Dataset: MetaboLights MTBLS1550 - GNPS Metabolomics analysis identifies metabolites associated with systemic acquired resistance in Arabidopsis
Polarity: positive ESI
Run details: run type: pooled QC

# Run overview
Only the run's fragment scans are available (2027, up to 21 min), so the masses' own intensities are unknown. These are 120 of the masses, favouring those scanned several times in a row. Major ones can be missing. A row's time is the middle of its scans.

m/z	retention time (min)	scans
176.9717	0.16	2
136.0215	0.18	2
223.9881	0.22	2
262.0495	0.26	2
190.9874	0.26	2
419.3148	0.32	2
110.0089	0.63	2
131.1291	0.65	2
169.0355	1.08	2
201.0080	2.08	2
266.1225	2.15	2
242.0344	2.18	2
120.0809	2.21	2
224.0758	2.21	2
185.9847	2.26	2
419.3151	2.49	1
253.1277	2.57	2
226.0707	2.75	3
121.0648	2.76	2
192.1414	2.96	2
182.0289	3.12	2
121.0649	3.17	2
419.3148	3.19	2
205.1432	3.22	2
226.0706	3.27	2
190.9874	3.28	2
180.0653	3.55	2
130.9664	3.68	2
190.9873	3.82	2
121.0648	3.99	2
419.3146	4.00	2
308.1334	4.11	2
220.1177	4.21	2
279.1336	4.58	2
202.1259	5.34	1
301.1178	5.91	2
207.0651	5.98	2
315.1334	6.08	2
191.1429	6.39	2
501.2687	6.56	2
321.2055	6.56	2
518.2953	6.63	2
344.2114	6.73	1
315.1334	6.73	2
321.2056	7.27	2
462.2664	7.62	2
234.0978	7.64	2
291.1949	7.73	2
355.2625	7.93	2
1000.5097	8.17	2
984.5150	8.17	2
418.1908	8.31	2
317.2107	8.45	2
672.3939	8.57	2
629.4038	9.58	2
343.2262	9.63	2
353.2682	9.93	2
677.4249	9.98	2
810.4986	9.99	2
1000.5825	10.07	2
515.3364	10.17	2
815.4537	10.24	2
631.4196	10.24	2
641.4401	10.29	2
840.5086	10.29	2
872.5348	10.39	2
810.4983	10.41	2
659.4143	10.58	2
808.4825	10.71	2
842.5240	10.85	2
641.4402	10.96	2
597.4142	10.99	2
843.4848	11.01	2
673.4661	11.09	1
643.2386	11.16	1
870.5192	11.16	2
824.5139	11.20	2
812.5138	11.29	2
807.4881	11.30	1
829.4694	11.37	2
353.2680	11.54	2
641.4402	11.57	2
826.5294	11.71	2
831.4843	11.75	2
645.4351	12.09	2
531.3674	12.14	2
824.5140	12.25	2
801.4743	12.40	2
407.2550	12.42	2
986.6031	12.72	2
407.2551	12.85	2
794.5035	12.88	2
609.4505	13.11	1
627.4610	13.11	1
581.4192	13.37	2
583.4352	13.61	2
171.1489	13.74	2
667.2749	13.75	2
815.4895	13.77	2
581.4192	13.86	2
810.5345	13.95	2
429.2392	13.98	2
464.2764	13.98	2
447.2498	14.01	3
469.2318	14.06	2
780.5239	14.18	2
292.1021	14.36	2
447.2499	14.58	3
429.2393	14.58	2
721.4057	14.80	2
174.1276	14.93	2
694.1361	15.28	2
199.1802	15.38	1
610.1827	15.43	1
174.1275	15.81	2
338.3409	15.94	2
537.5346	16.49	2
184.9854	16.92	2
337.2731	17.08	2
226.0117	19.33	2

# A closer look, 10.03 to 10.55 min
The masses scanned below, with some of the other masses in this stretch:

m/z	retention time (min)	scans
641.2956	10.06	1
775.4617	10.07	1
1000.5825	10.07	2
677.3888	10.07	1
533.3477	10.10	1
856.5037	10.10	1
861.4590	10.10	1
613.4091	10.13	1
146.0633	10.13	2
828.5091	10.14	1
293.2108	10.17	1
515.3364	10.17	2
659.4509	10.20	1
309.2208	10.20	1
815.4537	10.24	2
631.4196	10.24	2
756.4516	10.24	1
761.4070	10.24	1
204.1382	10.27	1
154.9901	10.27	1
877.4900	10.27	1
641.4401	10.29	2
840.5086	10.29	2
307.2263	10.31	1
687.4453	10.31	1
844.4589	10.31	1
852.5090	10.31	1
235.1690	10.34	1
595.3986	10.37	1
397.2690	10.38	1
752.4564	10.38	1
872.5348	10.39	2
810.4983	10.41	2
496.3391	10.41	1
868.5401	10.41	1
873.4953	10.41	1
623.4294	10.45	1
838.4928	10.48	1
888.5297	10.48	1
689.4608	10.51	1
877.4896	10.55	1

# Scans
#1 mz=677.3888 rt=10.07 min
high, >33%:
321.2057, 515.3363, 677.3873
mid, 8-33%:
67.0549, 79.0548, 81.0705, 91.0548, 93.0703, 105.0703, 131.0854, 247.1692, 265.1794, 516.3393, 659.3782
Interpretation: Tentative composition C37H57O11+.
Annotated peaks:
67.0549: C5H7+
79.0548: C6H7+
81.0705: C6H9+
91.0548: C7H7+
93.0703: C7H9+
105.0703: C8H9+
131.0854: C10H11+
247.1692: C16H23O2+
321.2057: C19H29O4+
515.3363: C31H47O6+
659.3782: C37H55O10+ (loss of H2O)
677.3873: C37H57O11+ precursor

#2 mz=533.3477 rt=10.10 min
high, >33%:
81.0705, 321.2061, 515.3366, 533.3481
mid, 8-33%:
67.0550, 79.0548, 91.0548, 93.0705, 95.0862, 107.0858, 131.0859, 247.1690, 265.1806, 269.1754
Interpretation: Tentative composition C31H49O7+. This ion alone may not settle the call.
Annotated peaks:
67.0550: C5H7+
79.0548: C6H7+
81.0705: C6H9+
91.0548: C7H7+
93.0705: C7H9+
95.0862: C7H11+
107.0858: C8H11+
131.0859: C10H11+
247.1690: C16H23O2+
265.1806: C16H25O3+
269.1754: C15H25O4+
321.2061: C19H29O4+
515.3366: C31H47O6+ (loss of H2O)
533.3481: C31H49O7+ precursor

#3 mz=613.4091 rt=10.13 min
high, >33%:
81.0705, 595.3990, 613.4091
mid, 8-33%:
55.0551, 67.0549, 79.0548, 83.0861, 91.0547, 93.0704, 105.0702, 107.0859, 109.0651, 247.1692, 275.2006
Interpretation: Tentative composition C37H57O7+. This ion alone may not settle the call.
Annotated peaks:
55.0551: C4H7+
67.0549: C5H7+
79.0548: C6H7+
81.0705: C6H9+
83.0861: C6H11+
91.0547: C7H7+
93.0704: C7H9+
105.0702: C8H9+
107.0859: C8H11+
109.0651: C7H9O+
247.1692: C16H23O2+
275.2006: C18H27O2+
595.3990: C37H55O6+ (loss of H2O)
613.4091: C37H57O7+ precursor

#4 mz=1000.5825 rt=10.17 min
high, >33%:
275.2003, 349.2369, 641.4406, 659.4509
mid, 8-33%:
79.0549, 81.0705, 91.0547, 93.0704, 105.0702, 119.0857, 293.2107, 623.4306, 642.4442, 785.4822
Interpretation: Tentative composition C51H86NO18+.
Annotated peaks:
79.0549: C6H7+
81.0705: C6H9+
91.0547: C7H7+
93.0704: C7H9+
105.0702: C8H9+
119.0857: C9H11+
275.2003: C18H27O2+
623.4306: C39H59O6+
641.4406: C39H61O7+

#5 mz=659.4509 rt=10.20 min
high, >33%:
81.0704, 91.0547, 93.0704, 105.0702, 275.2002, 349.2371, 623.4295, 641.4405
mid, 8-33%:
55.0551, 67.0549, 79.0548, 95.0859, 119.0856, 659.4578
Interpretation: Tentative composition C39H63O8+.
Annotated peaks:
55.0551: C4H7+
67.0549: C5H7+
79.0548: C6H7+
81.0704: C6H9+
91.0547: C7H7+
93.0704: C7H9+
95.0859: C7H11+
105.0702: C8H9+
119.0856: C9H11+
349.2371: C21H33O4+
641.4405: C39H61O7+ (loss of H2O)
659.4578: C39H63O8+ precursor

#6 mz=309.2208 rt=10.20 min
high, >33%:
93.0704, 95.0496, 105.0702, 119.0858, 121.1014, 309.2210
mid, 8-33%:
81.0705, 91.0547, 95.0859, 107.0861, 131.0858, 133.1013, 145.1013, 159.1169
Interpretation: Ion formula C22H29O+; adduct and structure open.
Annotated peaks:
81.0705: C6H9+
91.0547: C7H7+
93.0704: C7H9+
95.0496: C6H7O+
95.0859: C7H11+
105.0702: C8H9+
107.0861: C8H11+
119.0858: C9H11+
121.1014: C9H13+
131.0858: C10H11+
133.1013: C10H13+
145.1013: C11H13+
159.1169: C12H15+
309.2210: C22H29O+ precursor

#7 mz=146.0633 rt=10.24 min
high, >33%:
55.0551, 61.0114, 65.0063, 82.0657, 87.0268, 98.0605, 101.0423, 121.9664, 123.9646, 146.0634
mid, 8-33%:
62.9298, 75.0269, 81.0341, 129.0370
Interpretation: Tentatively 5-methylsulfinylpentyl nitrile, C[S+]([O-])CCCCC#N (C6H11NOS, [M+H]+).
Annotated peaks:
55.0551: C4H7+ (loss of C2H5NOS)
61.0114: C2H5S+ (loss of C4H7NO)
65.0063: CH5OS+ (loss of C5H7N)
75.0269: C3H7S+ (loss of C3H5NO)
81.0341: C5H5O+
82.0657: C5H8N+ (loss of CH4OS)
87.0268: C4H7S+ (loss of C2H5NO)
98.0605: C5H8NO+ (loss of CH4S)
101.0423: C5H9S+ (loss of CH3NO)
129.0370: C6H9OS+ (loss of NH3)
146.0634: C6H12NOS+ precursor
Possible structures for C6H11NOS [M+H]+ (probability):
5-methylsulfinylpentyl nitrile, C[S+]([O-])CCCCC#N, p=54%
none of these, p=46%

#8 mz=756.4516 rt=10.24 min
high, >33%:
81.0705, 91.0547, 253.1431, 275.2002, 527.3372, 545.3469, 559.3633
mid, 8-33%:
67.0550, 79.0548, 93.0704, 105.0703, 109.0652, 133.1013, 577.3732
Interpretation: Tentative composition C39H66NO13+.
Annotated peaks:
67.0550: C5H7+
79.0548: C6H7+
81.0705: C6H9+
91.0547: C7H7+
93.0704: C7H9+
105.0703: C8H9+
109.0652: C7H9O+
133.1013: C10H13+
253.1431: C14H21O4+
545.3469: C32H49O7+
559.3633: C33H51O7+
577.3732: C33H53O8+

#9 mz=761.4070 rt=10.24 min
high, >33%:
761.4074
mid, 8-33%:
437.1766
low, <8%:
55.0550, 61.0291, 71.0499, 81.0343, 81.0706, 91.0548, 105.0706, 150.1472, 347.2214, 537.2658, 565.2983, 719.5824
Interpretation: Tentative composition C39H62NaO13+. This scan alone may not settle the call.
Annotated peaks:
55.0550: C4H7+
61.0291: C2H5O2+
71.0499: C4H7O+
81.0343: C5H5O+
81.0706: C6H9+
91.0548: C7H7+
105.0706: C8H9+
347.2214: C21H31O4+
565.2983: C28H46NaO10+
761.4074: C39H62NaO13+ precursor
Possible structures for C39H62O13 [M+Na]+ (probability):
CCCCCCCC(=O)OC1C(=CC(=O)OC)CC2CC(C(C)O)OC(=O)CC(O)CC3CCCC(CC4CCOC(C=CC(C)(C)C1(O)O2)O4)O3, p=10%
C=C1CC(O)CC2CCCC(O)(CC3CCOC(C=CC(C)(C)C4(O)OC(CC(=CC(=O)OC)C4OC(=O)CCCCCCC)CC(CO)O1)O3)O2, p=5%
CCCCCCCC(=O)OC1C(=CC(=O)OC)CC2CC(C(C)O)OC(=O)CCC(O)C3CCCC(CC4CCOC(C=CC(C)(C)C1(O)O2)O4)O3, p=5%
CCCCCCCC(=O)OC1C(=CC(=O)OC)CC2CC(CO)OC(=O)CC(O)CC3CCCC(O)(CC4CCCC(C=CC(C)(C)C1(O)O2)O4)O3, p=4%
none of these, p=76%

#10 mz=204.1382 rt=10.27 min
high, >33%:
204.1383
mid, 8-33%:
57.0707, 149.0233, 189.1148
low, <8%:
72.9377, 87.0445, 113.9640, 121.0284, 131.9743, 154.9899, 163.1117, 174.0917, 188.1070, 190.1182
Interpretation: Tentative composition C13H18NO+.

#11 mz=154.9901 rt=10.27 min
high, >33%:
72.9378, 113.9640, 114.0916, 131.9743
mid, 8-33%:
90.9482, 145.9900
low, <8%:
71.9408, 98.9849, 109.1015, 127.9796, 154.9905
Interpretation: Likely inorganic or metal-containing ion.

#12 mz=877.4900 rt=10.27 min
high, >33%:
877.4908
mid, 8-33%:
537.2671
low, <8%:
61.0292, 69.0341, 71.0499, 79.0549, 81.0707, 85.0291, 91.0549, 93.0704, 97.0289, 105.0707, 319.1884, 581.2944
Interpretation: Small ions: 105.0707 C8H9+, 97.0289 C5H5O2+, 93.0704 C7H9+, 91.0549 C7H7+, 85.0291 C4H5O2+, 79.0549 C6H7+, 69.0341 C4H5O+.

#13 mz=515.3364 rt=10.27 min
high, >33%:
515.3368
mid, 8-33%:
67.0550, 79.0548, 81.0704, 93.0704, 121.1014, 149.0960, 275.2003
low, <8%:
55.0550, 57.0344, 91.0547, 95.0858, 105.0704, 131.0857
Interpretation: Tentative composition C31H47O6+.
Annotated peaks:
55.0550: C4H7+
57.0344: C3H5O+
67.0550: C5H7+
79.0548: C6H7+
81.0704: C6H9+
91.0547: C7H7+
93.0704: C7H9+
95.0858: C7H11+
105.0704: C8H9+
121.1014: C9H13+
131.0857: C10H11+
149.0960: C10H13O+
275.2003: C18H27O2+
515.3368: C31H47O6+ precursor

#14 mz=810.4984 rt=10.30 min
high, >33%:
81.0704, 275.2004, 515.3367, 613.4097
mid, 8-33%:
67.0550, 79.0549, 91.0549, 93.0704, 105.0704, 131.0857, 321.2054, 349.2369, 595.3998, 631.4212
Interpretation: C43H72NO13+; most likely C43H68O13 as [M+NH4]+. No structure assigned.
Annotated peaks:
67.0550: C5H7+
79.0549: C6H7+
81.0704: C6H9+
91.0549: C7H7+
93.0704: C7H9+
105.0704: C8H9+
131.0857: C10H11+
275.2004: C18H27O2+
515.3367: C31H47O6+
613.4097: C37H57O7+
631.4212: C37H59O8+

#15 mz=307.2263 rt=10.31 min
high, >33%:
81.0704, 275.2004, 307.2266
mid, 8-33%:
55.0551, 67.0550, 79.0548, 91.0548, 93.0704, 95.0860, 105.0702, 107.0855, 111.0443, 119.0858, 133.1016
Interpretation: Ion formula C19H31O3+; adduct and structure open.
Annotated peaks:
55.0551: C4H7+
67.0550: C5H7+
79.0548: C6H7+
81.0704: C6H9+
91.0548: C7H7+
93.0704: C7H9+
95.0860: C7H11+
105.0702: C8H9+
107.0855: C8H11+
111.0443: C6H7O2+
119.0858: C9H11+
133.1016: C10H13+
275.2004: C18H27O2+ (loss of CH4O)
307.2266: C19H31O3+ precursor
Possible structures for C19H30O3 [M+H]+ (probability):
CCC=CCC1C(=O)C=CC1CCCCCCCC(=O)OC, p=10%
none of these, p=90%

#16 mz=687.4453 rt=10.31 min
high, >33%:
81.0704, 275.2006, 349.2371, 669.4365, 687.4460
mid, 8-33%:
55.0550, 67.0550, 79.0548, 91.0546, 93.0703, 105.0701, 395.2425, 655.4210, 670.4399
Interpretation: Tentative composition C40H63O9+.
Annotated peaks:
55.0550: C4H7+
67.0550: C5H7+
79.0548: C6H7+
81.0704: C6H9+
91.0546: C7H7+
93.0703: C7H9+
105.0701: C8H9+
275.2006: C18H27O2+
349.2371: C21H33O4+
395.2425: C22H35O6+
655.4210: C39H59O8+ (loss of CH4O)
669.4365: C40H61O8+ (loss of H2O)
687.4460: C40H63O9+ precursor

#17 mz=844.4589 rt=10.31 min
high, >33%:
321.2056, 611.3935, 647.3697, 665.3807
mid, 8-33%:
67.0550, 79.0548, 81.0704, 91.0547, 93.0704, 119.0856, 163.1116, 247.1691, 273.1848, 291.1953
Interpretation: Small ions: 119.0856 C9H11+, 93.0704 C7H9+, 91.0547 C7H7+, 81.0704 C6H9+, 79.0548 C6H7+.

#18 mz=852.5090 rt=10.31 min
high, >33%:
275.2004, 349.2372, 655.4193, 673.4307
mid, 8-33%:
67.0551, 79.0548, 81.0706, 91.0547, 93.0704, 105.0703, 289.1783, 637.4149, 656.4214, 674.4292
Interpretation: C45H74NO14+; most likely C45H70O14 as [M+NH4]+. No structure assigned.
Annotated peaks:
67.0551: C5H7+
79.0548: C6H7+
81.0706: C6H9+
91.0547: C7H7+
93.0704: C7H9+
105.0703: C8H9+
275.2004: C18H27O2+
349.2372: C21H33O4+
673.4307: C39H61O9+
674.4292: C38H60NO9+

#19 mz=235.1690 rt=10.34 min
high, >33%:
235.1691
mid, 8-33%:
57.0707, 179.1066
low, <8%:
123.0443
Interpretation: [M+H]+ of C15H22O2, probably 3,5-Ditert-butyl-4-hydroxybenzaldehyde, CC(C)(C)c1cc(C=O)cc(C(C)(C)C)c1O.
Annotated peaks:
57.0707: C4H9+ (piece *C(C)(C)C)
179.1066: C11H15O2+ (piece *c1cc(C=O)cc(C(C)(C)C)c1O)
235.1691: C15H23O2+ precursor
Possible structures for C15H22O2 [M+H]+ (probability):
3,5-Ditert-butyl-4-hydroxybenzaldehyde, CC(C)(C)c1cc(C=O)cc(C(C)(C)C)c1O, p=82%
3,5-Di-tert-butylsalicylaldehyde, CC(C)(C)c1cc(C=O)c(O)c(C(C)(C)C)c1, p=6%
none of these, p=12%

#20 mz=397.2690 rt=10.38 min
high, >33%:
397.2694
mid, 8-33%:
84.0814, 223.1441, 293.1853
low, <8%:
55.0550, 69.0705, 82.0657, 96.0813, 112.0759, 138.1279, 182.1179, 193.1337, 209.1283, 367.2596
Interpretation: C21H37N2O5+; most likely C21H36N2O5 as [M+H]+. No structure assigned.
Annotated peaks:
55.0550: C4H7+
69.0705: C5H9+
82.0657: C5H8N+
84.0814: C5H10N+
96.0813: C6H10N+
112.0759: C6H10NO+
138.1279: C9H16N+
182.1179: C10H16NO2+
193.1337: C11H17N2O+
209.1283: C11H17N2O2+
223.1441: C12H19N2O2+
367.2596: C20H35N2O4+ (loss of CH2O)
397.2694: C21H37N2O5+ precursor

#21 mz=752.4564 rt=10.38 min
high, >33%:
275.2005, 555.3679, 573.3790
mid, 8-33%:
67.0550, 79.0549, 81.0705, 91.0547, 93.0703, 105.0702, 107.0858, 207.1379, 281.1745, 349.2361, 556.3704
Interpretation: Tentative composition C40H66NO12+.
Annotated peaks:
67.0550: C5H7+
79.0549: C6H7+
81.0705: C6H9+
91.0547: C7H7+
93.0703: C7H9+
105.0702: C8H9+
107.0858: C8H11+
207.1379: C13H19O2+
275.2005: C18H27O2+
281.1745: C16H25O4+
555.3679: C34H51O6+
573.3790: C34H53O7+

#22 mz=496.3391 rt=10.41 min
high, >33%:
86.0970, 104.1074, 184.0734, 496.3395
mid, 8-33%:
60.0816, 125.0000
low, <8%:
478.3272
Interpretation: Fragments are those of a lysophosphatidylcholine. Mass fits LPC 16:0, C24H50NO7P, as [M+H]+.
Annotated peaks:
60.0816: C3H10N+
86.0970: C5H12N+
104.1074: C5H14NO+
125.0000: C2H6O4P+
184.0734: C5H15NO4P+
496.3395: C24H51NO7P+ precursor

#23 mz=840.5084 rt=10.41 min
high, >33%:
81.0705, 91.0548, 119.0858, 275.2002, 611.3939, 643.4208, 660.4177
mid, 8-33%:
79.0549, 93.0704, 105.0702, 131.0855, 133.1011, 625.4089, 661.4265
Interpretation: Ion formula C44H74NO14+; adduct and structure open.
Annotated peaks:
79.0549: C6H7+
81.0705: C6H9+
91.0548: C7H7+
93.0704: C7H9+
105.0702: C8H9+
119.0858: C9H11+
131.0855: C10H11+
133.1011: C10H13+
275.2002: C18H27O2+
643.4208: C38H59O8+
660.4177: C30H62NO14+

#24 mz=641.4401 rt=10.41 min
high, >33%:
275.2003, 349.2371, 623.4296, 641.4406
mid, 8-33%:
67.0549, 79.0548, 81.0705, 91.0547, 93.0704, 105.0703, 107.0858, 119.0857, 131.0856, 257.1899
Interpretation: Tentative composition C39H61O7+.
Annotated peaks:
67.0549: C5H7+
79.0548: C6H7+
81.0705: C6H9+
91.0547: C7H7+
93.0704: C7H9+
105.0703: C8H9+
107.0858: C8H11+
119.0857: C9H11+
131.0856: C10H11+
257.1899: C18H25O+
275.2003: C18H27O2+
349.2371: C21H33O4+
641.4406: C39H61O7+ precursor
Possible structures for C39H60O7 [M+H]+ (probability):
CCC=CCC1C(=O)C=CC1CCCCCCCC(=O)OCC(CO)OC(=O)CCCCCCCC1C=CC(=O)C1CC=CCC (in silico), p=13%
CCC=CCC1C(=O)C=CC1CCCCCCCC(=O)OCC(O)COC(=O)CCCCCCCC1C=CC(=O)C1CC=CCC (in silico), p=4%
none of these, p=83%

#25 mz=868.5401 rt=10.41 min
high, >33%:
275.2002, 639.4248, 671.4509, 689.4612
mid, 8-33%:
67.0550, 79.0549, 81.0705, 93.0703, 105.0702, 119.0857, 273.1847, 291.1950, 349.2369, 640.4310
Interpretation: C46H78NO14+; most likely C46H74O14 as [M+NH4]+. No structure assigned.

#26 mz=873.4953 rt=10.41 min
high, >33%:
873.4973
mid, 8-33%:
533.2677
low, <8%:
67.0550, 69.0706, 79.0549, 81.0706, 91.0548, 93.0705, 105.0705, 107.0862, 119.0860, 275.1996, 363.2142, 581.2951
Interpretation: Elutes with scan 25, and together they fit one molecule, C46H74O14, as [M+NH4]+ there and [M+Na]+ here. The ion is then C46H74NaO14+.
Annotated peaks:
67.0550: C5H7+
69.0706: C5H9+
79.0549: C6H7+
81.0706: C6H9+
91.0548: C7H7+
93.0705: C7H9+
105.0705: C8H9+
107.0862: C8H11+
119.0860: C9H11+
275.1996: C16H28NaO2+
363.2142: C19H32NaO5+
873.4973: C46H74NaO14+ precursor

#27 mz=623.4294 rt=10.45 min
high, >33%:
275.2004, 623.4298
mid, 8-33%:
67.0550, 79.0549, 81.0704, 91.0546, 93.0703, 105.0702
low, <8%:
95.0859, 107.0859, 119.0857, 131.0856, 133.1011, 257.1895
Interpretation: Tentative composition C39H59O6+. This ion alone may not settle the call.
Annotated peaks:
67.0550: C5H7+
79.0549: C6H7+
81.0704: C6H9+
91.0546: C7H7+
93.0703: C7H9+
95.0859: C7H11+
105.0702: C8H9+
107.0859: C8H11+
119.0857: C9H11+
131.0856: C10H11+
133.1011: C10H13+
275.2004: C18H27O2+
623.4298: C39H59O6+ precursor

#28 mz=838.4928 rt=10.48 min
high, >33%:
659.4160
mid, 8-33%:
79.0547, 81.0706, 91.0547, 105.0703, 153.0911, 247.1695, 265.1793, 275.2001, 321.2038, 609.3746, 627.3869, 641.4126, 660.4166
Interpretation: Small ions: 105.0703 C8H9+, 91.0547 C7H7+, 81.0706 C6H9+, 79.0547 C6H7+.

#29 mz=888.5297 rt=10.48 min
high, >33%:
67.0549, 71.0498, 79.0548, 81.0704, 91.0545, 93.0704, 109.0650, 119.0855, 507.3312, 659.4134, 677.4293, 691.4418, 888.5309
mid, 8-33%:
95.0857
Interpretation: Tentative composition C45H78NO16+.
Annotated peaks:
67.0549: C5H7+
71.0498: C4H7O+
79.0548: C6H7+
81.0704: C6H9+
91.0545: C7H7+
93.0704: C7H9+
95.0857: C7H11+
109.0650: C7H9O+
119.0855: C9H11+
507.3312: C29H47O7+
677.4293: C38H61O10+
691.4418: C39H63O10+
888.5309: C45H78NO16+ precursor

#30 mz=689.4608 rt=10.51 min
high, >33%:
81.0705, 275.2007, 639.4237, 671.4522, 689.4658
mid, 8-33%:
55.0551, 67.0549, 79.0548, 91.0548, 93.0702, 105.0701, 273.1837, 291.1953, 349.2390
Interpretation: Tentative composition C40H65O9+.
Annotated peaks:
55.0551: C4H7+
67.0549: C5H7+
79.0548: C6H7+
81.0705: C6H9+
91.0548: C7H7+
93.0702: C7H9+
105.0701: C8H9+
275.2007: C18H27O2+
291.1953: C18H27O3+
349.2390: C21H33O4+
671.4522: C40H63O8+ (loss of H2O)
689.4658: C40H65O9+ precursor

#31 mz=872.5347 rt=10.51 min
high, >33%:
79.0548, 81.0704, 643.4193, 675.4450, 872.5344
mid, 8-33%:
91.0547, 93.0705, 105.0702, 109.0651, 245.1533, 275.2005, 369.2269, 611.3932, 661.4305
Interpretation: Small ions: 109.0651 C7H9O+, 105.0702 C8H9+, 93.0705 C7H9+, 91.0547 C7H7+, 81.0704 C6H9+, 79.0548 C6H7+.

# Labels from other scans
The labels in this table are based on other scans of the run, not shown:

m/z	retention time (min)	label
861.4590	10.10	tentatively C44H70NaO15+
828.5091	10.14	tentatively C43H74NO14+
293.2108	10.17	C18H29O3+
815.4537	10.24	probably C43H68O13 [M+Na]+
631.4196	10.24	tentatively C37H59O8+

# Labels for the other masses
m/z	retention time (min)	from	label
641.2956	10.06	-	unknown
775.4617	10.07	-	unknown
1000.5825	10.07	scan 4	tentatively C51H86NO18+
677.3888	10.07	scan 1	tentatively C37H57O11+
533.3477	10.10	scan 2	tentatively C31H49O7+
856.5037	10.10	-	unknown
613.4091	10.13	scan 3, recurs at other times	tentatively C37H57O7+ (perhaps background, or a peak's tail)
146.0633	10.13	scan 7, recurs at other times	tentatively 5-methylsulfinylpentyl nitrile, C6H11NOS [M+H]+ (perhaps background, or a peak's tail)
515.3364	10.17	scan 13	tentatively C31H47O6+
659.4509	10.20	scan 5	tentatively C39H63O8+
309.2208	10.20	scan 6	C22H29O+
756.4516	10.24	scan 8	tentatively C39H66NO13+
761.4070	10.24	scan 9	tentatively C39H62NaO13+
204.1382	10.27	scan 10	tentatively C13H18NO+
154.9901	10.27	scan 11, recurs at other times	probably an inorganic or metal-containing ion (perhaps background, or a peak's tail)
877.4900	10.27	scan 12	unknown
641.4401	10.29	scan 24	tentatively C39H61O7+
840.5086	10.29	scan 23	C44H74NO14+
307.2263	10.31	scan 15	C19H31O3+
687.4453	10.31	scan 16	tentatively C40H63O9+
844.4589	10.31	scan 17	unknown
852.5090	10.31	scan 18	probably C45H70O14 [M+NH4]+
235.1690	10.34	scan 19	likely 3,5-Ditert-butyl-4-hydroxybenzaldehyde, C15H22O2 [M+H]+, usually a lab contaminant
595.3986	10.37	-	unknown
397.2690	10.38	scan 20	probably C21H36N2O5 [M+H]+
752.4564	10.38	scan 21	tentatively C40H66NO12+
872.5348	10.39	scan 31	unknown
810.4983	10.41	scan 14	probably C43H68O13 [M+NH4]+
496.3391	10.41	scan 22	LPC 16:0, C24H50NO7P [M+H]+
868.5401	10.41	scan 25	probably C46H74O14 [M+NH4]+
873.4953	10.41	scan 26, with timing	probably [M+Na]+ of the molecule that gives 868.5401 (C46H74O14)
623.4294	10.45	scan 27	tentatively C39H59O6+
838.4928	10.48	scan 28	unknown
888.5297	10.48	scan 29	tentatively C45H78NO16+
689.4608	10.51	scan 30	tentatively C40H65O9+
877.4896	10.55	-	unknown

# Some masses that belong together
- At 10.41 min, 2 masses probably come from one molecule, C46H74O14: 868.5401 [M+NH4]+ and 873.4953 [M+Na]+.